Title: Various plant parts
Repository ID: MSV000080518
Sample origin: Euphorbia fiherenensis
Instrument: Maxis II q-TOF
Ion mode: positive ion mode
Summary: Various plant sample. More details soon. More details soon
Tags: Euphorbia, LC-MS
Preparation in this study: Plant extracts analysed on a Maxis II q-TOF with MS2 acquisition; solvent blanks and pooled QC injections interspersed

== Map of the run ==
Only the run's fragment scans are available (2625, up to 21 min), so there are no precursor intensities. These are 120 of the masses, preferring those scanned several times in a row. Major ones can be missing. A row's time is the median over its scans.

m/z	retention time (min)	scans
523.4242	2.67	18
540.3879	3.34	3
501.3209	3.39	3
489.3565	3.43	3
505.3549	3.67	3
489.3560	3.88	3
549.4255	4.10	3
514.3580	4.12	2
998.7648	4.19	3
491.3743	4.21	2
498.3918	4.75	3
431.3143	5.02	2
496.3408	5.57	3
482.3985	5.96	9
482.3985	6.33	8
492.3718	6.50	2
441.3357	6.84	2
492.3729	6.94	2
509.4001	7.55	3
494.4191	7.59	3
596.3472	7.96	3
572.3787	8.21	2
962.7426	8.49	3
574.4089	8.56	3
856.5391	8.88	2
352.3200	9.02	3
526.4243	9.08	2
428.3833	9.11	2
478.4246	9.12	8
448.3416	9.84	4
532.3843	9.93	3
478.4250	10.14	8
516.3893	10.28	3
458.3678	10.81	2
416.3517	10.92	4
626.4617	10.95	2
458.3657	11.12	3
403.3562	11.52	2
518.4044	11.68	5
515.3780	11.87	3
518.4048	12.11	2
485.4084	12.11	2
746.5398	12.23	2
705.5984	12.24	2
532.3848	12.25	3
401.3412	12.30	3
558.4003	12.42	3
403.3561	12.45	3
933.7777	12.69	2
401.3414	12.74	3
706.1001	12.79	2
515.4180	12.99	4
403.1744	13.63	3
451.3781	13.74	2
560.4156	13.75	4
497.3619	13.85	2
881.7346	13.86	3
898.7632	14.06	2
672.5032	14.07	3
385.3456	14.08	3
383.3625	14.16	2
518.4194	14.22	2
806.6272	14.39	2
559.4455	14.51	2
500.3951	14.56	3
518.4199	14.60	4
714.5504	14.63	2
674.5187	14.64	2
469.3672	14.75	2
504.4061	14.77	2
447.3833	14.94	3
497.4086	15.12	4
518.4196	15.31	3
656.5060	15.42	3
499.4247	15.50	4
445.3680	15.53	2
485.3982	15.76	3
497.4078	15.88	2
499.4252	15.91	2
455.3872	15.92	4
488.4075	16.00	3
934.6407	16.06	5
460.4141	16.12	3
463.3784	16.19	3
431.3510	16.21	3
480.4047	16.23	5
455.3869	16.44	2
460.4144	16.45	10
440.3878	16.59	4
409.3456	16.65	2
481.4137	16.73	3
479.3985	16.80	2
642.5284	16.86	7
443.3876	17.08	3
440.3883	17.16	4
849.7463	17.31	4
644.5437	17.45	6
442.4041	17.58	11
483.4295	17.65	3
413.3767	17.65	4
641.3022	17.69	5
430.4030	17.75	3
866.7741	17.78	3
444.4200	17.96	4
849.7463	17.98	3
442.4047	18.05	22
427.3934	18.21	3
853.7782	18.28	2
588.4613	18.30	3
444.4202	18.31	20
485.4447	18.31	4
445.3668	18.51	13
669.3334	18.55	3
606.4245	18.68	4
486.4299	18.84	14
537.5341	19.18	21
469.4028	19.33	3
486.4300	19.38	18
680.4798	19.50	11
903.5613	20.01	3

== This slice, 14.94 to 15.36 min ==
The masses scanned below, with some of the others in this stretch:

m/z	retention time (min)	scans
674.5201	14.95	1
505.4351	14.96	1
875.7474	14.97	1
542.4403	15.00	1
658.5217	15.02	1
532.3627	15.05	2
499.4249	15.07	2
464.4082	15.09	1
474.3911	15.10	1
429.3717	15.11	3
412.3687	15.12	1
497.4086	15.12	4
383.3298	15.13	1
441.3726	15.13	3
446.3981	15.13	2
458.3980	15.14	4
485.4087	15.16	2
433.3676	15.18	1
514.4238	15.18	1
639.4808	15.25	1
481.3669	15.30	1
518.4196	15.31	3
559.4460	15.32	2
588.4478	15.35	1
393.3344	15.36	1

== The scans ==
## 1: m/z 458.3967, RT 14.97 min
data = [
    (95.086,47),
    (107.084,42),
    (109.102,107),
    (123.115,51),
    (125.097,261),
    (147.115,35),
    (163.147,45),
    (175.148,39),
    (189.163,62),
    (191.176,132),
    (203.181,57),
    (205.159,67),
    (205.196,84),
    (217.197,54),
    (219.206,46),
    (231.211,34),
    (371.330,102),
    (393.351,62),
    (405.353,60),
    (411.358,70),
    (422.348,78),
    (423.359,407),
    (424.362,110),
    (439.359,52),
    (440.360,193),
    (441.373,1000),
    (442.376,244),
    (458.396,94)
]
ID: Likely formula C30H48O2 ([M+NH4]+, ion C30H52NO2+).
Structure candidates for C30H48O2 [M+NH4]+, most likely first: Roburic acid, C=C(C)C1CCC2(C)C(CC=C3C4C(C)C(C)CCC4(C)CCC32C)C1(C)CCC(=O)O 0.05 | CC1CCC2(C)CCC3(C)C(=CCC4C5(C)CCC(=O)OC(C)(C)C5CCC43C)C2C1C 0.05 | other 0.90
Annotated peaks: 95.086 = C7H11+ | 107.084 = C8H11+ | 109.102 = C8H13+ | 125.097 = C8H13O+ | 205.159 = C14H21O+ | 205.196 = C15H25+ | 217.197 = C16H25+ | 371.330 = C26H43O+ | 393.351 = C29H45+ | 405.353 = C30H45+ | 411.358 = C29H47O+ | 423.359 = C30H47O+ | 441.373 = C30H49O2+ | 458.396 = precursor

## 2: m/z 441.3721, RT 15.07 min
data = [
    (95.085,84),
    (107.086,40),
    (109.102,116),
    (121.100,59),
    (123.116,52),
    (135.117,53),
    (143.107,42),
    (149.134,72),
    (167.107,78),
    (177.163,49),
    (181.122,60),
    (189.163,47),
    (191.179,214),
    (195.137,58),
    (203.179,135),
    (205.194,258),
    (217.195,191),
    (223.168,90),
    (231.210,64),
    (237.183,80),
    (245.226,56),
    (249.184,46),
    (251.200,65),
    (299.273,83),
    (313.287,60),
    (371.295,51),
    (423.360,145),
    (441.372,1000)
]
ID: The ion is C30H49O2+.
Annotated peaks: 95.085 = C7H11+ | 107.086 = C8H11+ | 109.102 = C8H13+ | 143.107 = C8H15O2+ | 167.107 = C10H15O2+ | 181.122 = C11H17O2+ | 195.137 = C12H19O2+ | 205.194 = C15H25+ | 217.195 = C16H25+ | 223.168 = C14H23O2+ | 231.210 = C17H27+ | 237.183 = C15H25O2+ | 245.226 = C18H29+ | 249.184 = C16H25O2+ | 251.200 = C16H27O2+ | 299.273 = C22H35+ | 313.287 = C23H37+ | 371.295 = C25H39O2+ | 423.360 = C30H47O+ | 441.372 = precursor

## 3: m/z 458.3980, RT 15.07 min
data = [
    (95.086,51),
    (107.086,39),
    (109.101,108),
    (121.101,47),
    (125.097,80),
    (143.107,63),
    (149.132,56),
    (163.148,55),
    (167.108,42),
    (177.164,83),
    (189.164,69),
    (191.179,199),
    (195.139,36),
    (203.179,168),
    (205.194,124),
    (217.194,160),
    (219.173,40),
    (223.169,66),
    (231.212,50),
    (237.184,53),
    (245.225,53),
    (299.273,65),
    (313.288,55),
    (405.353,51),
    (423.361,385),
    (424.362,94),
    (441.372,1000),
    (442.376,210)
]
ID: The ion is C30H52NO2+.
Annotated peaks: 95.086 = C7H11+ | 109.101 = C8H13+ | 125.097 = C8H13O+ | 143.107 = C8H15O2+ | 167.108 = C10H15O2+ | 205.194 = C15H25+ | 217.194 = C16H25+ | 219.173 = C15H23O+ | 223.169 = C14H23O2+ | 231.212 = C17H27+ | 237.184 = C15H25O2+ | 245.225 = C18H29+ | 299.273 = C22H35+ | 313.288 = C23H37+ | 405.353 = C30H45+ | 423.361 = C30H47O+ | 441.372 = C30H49O2+

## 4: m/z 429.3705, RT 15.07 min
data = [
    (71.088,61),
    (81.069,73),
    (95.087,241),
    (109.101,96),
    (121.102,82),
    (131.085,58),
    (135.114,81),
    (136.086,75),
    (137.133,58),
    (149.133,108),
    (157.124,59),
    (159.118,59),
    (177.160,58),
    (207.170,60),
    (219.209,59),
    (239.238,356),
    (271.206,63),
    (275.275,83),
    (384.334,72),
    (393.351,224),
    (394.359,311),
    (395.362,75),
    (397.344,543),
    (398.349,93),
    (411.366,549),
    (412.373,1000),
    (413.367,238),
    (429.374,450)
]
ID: Likely formula C29H48O2 ([M+H]+, ion C29H49O2+). Class: Steroids and steroid derivatives.
Structure candidates for C29H48O2 [M+H]+, most likely first: 1alpha-Hydroxyvitamin D5, C=C1C(=CC=C2CCCC3(C)C2CCC3C(C)CCC(CC)C(C)C)CC(O)CC1O 0.09 | 6alpha-hydroxystigmast-4-en-3-one, CCC(CCC(C)C1CCC2C3CC(O)C4=CC(=O)CCC4(C)C3CCC12C)C(C)C 0.04 | other 0.87
Annotated peaks: 81.069 = C6H9+ | 95.087 = C7H11+ | 109.101 = C8H13+ | 131.085 = C10H11+ | 137.133 = C10H17+ | 157.124 = C9H17O2+ | 159.118 = C12H15+ | 219.209 = C16H27+ | 239.238 = C16H31O+ | 271.206 = C19H27O+ | 275.275 = C20H35+ | 393.351 = C29H45+ | 397.344 = C28H45O+ | 411.366 = C29H47O+ | 429.374 = precursor

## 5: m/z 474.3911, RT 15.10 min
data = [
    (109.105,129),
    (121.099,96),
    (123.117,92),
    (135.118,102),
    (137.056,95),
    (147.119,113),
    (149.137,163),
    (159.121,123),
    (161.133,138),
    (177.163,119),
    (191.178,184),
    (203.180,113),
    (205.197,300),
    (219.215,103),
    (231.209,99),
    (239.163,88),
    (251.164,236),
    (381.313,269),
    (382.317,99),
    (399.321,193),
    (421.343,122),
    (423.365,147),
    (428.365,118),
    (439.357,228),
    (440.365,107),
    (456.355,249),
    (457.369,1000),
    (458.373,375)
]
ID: Best ion formula, uncertain: C30H52NO3+.
Annotated peaks: 205.197 = C15H25+ | 231.209 = C17H27+ | 239.163 = C14H23O3+ | 251.164 = C15H23O3+ | 381.313 = C27H41O+ | 399.321 = C27H43O2+ | 421.343 = C30H45O+ | 439.357 = C30H47O2+ | 457.369 = C30H49O3+

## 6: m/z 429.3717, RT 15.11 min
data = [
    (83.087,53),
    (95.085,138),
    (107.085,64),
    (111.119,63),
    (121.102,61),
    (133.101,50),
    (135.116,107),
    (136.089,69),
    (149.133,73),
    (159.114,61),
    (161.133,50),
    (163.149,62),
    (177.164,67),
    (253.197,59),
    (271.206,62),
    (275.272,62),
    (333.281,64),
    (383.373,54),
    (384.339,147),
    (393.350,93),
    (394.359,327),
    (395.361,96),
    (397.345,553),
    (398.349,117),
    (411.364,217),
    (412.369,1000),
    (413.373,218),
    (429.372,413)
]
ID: Likely formula C29H48O2 ([M+H]+, ion C29H49O2+). Class: Steroids and steroid derivatives.
Structure candidates for C29H48O2 [M+H]+, most likely first: 1alpha-Hydroxyvitamin D5, C=C1C(=CC=C2CCCC3(C)C2CCC3C(C)CCC(CC)C(C)C)CC(O)CC1O 0.09 | 6alpha-hydroxystigmast-4-en-3-one, CCC(CCC(C)C1CCC2C3CC(O)C4=CC(=O)CCC4(C)C3CCC12C)C(C)C 0.04 | other 0.87
Annotated peaks: 83.087 = C6H11+ | 95.085 = C7H11+ | 107.085 = C8H11+ | 133.101 = C10H13+ | 271.206 = C19H27O+ | 275.272 = C20H35+ | 333.281 = C22H37O2+ | 393.350 = C29H45+ | 397.345 = C28H45O+ | 411.364 = C29H47O+ | 429.372 = precursor

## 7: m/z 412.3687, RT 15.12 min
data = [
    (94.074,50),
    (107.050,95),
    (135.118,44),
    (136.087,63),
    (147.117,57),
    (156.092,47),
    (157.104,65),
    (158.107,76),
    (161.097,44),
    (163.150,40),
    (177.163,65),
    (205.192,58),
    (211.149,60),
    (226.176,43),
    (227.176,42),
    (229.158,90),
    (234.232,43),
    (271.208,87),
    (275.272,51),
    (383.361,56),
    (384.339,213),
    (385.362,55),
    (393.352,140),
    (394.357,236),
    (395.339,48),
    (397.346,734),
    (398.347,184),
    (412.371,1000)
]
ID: Precursor loses H2O to 394.357, C2H4 to 384.339.

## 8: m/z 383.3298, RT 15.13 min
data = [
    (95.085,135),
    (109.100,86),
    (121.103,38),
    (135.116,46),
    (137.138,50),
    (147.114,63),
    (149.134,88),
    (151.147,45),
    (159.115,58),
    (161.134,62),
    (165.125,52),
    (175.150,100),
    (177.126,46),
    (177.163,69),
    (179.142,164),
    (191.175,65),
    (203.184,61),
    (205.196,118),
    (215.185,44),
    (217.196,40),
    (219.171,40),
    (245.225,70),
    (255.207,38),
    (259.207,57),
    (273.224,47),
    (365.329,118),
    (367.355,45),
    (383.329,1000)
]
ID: Best ion formula, uncertain: C27H43O+.
Annotated peaks: 95.085 = C7H11+ | 109.100 = C8H13+ | 151.147 = C11H19+ | 159.115 = C12H15+ | 177.126 = C12H17O+ | 179.142 = C12H19O+ | 205.196 = C15H25+ | 217.196 = C16H25+ | 219.171 = C15H23O+ | 245.225 = C18H29+ | 255.207 = C19H27+ | 259.207 = C18H27O+ | 273.224 = C19H29O+ | 383.329 = precursor

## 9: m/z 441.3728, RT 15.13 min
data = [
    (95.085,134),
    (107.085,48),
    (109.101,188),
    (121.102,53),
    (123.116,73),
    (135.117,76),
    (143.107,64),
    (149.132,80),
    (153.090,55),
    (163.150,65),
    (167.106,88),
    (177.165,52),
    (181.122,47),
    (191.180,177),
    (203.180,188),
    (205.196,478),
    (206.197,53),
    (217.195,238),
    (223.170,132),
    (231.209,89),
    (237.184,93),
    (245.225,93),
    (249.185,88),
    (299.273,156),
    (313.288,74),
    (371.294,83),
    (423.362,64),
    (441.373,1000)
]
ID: The ion is C30H49O2+.
Annotated peaks: 95.085 = C7H11+ | 107.085 = C8H11+ | 109.101 = C8H13+ | 143.107 = C8H15O2+ | 153.090 = C9H13O2+ | 167.106 = C10H15O2+ | 181.122 = C11H17O2+ | 205.196 = C15H25+ | 217.195 = C16H25+ | 223.170 = C14H23O2+ | 231.209 = C17H27+ | 237.184 = C15H25O2+ | 245.225 = C18H29+ | 249.185 = C16H25O2+ | 299.273 = C22H35+ | 313.288 = C23H37+ | 371.294 = C25H39O2+ | 423.362 = C30H47O+ | 441.373 = precursor

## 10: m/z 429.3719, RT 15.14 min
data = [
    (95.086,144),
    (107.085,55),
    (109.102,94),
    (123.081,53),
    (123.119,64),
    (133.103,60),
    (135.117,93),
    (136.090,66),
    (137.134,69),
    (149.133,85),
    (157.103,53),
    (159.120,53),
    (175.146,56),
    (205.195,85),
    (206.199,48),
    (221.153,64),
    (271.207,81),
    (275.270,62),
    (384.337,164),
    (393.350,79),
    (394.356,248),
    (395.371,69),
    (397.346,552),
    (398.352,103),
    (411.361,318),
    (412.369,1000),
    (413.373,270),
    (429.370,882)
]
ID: Likely formula C29H48O2 ([M+H]+, ion C29H49O2+). Class: Steroids and steroid derivatives.
Structure candidates for C29H48O2 [M+H]+, most likely first: 1alpha-Hydroxyvitamin D5, C=C1C(=CC=C2CCCC3(C)C2CCC3C(C)CCC(CC)C(C)C)CC(O)CC1O 0.09 | 6alpha-hydroxystigmast-4-en-3-one, CCC(CCC(C)C1CCC2C3CC(O)C4=CC(=O)CCC4(C)C3CCC12C)C(C)C 0.04 | other 0.87
Annotated peaks: 95.086 = C7H11+ | 107.085 = C8H11+ | 109.102 = C8H13+ | 123.081 = C8H11O+ | 133.103 = C10H13+ | 137.134 = C10H17+ | 157.103 = C12H13+ | 175.146 = C13H19+ | 205.195 = C15H25+ | 221.153 = C14H21O2+ | 271.207 = C19H27O+ | 275.270 = C20H35+ | 393.350 = C29H45+ | 397.346 = C28H45O+ | 411.361 = C29H47O+ | 429.370 = precursor

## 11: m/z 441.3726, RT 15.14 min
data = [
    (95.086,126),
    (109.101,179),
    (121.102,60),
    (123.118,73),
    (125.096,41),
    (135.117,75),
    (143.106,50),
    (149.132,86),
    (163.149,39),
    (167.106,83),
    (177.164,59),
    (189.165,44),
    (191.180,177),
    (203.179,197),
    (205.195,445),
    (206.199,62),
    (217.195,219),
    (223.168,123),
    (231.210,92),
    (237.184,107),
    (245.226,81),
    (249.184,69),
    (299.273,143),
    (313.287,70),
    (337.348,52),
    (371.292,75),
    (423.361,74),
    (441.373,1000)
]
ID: The ion is C30H49O2+.
Annotated peaks: 95.086 = C7H11+ | 109.101 = C8H13+ | 125.096 = C8H13O+ | 143.106 = C8H15O2+ | 167.106 = C10H15O2+ | 205.195 = C15H25+ | 217.195 = C16H25+ | 223.168 = C14H23O2+ | 231.210 = C17H27+ | 237.184 = C15H25O2+ | 245.226 = C18H29+ | 249.184 = C16H25O2+ | 299.273 = C22H35+ | 313.287 = C23H37+ | 337.348 = C23H45O+ | 371.292 = C25H39O2+ | 423.361 = C30H47O+ | 441.373 = precursor

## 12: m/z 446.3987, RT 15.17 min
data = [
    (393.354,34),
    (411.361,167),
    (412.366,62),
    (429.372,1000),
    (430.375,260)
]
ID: The ion is C29H52NO2+.
Annotated peaks: 411.361 = C29H47O+ | 429.372 = C29H49O2+

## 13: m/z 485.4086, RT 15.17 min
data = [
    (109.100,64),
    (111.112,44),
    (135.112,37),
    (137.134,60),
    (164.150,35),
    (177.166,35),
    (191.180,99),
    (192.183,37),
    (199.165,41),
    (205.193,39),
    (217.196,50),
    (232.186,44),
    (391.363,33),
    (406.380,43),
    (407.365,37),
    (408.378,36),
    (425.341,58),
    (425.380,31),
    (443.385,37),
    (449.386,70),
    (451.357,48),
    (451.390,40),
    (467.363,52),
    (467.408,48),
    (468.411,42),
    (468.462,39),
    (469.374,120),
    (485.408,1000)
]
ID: Precursor loses 2 H2O to 449.386, C6H6 to 407.365.

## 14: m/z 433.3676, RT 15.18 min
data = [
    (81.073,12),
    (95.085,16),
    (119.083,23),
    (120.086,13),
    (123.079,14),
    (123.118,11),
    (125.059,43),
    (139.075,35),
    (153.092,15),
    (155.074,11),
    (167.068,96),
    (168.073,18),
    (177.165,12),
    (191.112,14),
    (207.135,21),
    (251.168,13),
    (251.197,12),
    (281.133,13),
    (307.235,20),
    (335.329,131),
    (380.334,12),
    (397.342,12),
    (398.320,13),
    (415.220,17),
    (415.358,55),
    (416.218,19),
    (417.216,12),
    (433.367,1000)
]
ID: Best ion formula, uncertain: C28H49O3+.
Structure candidates for C28H48O3 [M+H]+, most likely first: Cc1c(C)c2c(c(O)c1O)CCC(C)(CCCC(C)CCCC(C)CCCC(C)C)O2 0.13 | COc1cc2c(c(C)c1O)OC(C)(CCCC(C)CCCC(C)CCCC(C)C)CC2 0.06 | other 0.81
Annotated peaks: 95.085 = C7H11+ | 123.079 = C8H11O+ | 125.059 = C7H9O2+ | 139.075 = C8H11O2+ | 153.092 = C9H13O2+ | 167.068 = C9H11O3+ | 251.197 = C16H27O2+ | 335.329 = C23H43O+ | 397.342 = C28H45O+ | 415.358 = C28H47O2+ | 433.367 = precursor

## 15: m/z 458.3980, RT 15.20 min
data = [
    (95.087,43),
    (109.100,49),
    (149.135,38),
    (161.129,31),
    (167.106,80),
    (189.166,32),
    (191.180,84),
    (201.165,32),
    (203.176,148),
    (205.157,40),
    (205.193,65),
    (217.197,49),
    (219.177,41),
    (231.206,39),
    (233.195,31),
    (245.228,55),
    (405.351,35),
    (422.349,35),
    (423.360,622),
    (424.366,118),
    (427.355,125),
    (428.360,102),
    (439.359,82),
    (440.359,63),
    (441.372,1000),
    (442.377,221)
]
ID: Likely formula C30H48O2 ([M+NH4]+, ion C30H52NO2+).
Annotated peaks: 95.087 = C7H11+ | 109.100 = C8H13+ | 167.106 = C10H15O2+ | 205.193 = C15H25+ | 245.228 = C18H29+ | 423.360 = C30H47O+ | 427.355 = C29H47O2+ | 441.372 = C30H49O2+

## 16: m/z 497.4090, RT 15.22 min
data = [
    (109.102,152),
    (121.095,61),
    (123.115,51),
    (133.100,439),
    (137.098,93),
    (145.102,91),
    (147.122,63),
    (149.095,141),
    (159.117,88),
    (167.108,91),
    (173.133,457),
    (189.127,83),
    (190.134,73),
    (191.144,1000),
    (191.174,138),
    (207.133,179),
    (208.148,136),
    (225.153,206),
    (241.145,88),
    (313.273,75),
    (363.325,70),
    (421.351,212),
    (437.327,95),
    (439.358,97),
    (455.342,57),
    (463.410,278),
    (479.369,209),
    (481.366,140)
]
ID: The ion is C32H53N2O2+. Another ion of the same compound would help confirm this.
Annotated peaks: 109.102 = C8H13+ | 133.100 = C10H13+ | 145.102 = C11H13+ | 149.095 = C10H13O+ | 159.117 = C12H15+ | 167.108 = C10H15O2+ | 173.133 = C13H17+ | 189.127 = C13H17O+ | 191.144 = C13H19O+ | 363.325 = C24H43O2+ | 439.358 = C30H47O2+

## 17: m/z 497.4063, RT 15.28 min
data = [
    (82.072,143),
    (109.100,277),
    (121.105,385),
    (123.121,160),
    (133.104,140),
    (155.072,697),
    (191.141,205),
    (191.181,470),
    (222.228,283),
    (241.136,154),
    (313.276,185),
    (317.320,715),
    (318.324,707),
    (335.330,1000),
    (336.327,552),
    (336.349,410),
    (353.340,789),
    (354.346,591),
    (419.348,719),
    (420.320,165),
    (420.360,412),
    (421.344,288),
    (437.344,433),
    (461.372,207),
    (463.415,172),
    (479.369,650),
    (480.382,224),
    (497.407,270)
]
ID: Best ion formula, uncertain: C32H53N2O2+. Another ion of the same compound would help confirm this.
Annotated peaks: 109.100 = C8H13+ | 191.141 = C13H19O+ | 317.320 = C23H41+ | 335.330 = C23H43O+ | 336.327 = C22H42NO+ | 353.340 = C23H45O2+ | 420.360 = C30H46N+ | 421.344 = C30H45O+ | 437.344 = C30H45O2+ | 480.382 = C32H50NO2+ | 497.407 = precursor

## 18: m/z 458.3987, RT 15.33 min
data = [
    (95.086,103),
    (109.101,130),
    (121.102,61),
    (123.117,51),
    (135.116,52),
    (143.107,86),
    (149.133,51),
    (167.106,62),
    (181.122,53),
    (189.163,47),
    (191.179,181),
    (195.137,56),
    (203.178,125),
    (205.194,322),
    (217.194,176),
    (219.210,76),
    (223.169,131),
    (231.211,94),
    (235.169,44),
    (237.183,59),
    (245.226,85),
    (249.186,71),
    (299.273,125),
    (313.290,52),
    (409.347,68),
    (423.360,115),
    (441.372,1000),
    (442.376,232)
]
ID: The ion is C30H52NO2+.
Annotated peaks: 95.086 = C7H11+ | 109.101 = C8H13+ | 143.107 = C8H15O2+ | 167.106 = C10H15O2+ | 181.122 = C11H17O2+ | 195.137 = C12H19O2+ | 205.194 = C15H25+ | 217.194 = C16H25+ | 219.210 = C16H27+ | 223.169 = C14H23O2+ | 231.211 = C17H27+ | 235.169 = C15H23O2+ | 237.183 = C15H25O2+ | 245.226 = C18H29+ | 249.186 = C16H25O2+ | 299.273 = C22H35+ | 313.290 = C23H37+ | 409.347 = C29H45O+ | 423.360 = C30H47O+ | 441.372 = C30H49O2+

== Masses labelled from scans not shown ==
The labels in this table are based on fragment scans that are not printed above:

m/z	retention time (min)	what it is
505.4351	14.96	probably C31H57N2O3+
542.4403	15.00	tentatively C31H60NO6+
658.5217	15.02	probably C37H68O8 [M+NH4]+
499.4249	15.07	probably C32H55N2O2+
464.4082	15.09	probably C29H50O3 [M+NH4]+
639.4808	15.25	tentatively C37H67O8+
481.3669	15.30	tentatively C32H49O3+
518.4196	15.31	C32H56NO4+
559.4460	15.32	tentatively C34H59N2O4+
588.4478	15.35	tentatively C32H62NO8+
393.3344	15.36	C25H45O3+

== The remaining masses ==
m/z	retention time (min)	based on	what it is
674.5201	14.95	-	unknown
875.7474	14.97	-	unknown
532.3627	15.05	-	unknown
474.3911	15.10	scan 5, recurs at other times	tentatively C30H52NO3+ (perhaps background, or a peak's tail)
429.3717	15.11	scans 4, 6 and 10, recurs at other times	probably C29H48O2 [M+H]+ (perhaps background, or a peak's tail)
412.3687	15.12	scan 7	unknown
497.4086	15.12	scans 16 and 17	probably C32H53N2O2+
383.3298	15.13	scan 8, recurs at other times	tentatively C27H43O+ (perhaps background, or a peak's tail)
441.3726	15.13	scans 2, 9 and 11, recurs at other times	C30H49O2+ (perhaps background, or a peak's tail)
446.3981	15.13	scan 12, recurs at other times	C29H52NO2+ (perhaps background, or a peak's tail)
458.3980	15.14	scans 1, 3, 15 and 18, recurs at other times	probably C30H48O2 [M+NH4]+ (perhaps background, or a peak's tail)
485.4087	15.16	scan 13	unknown
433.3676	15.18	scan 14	tentatively C28H49O3+
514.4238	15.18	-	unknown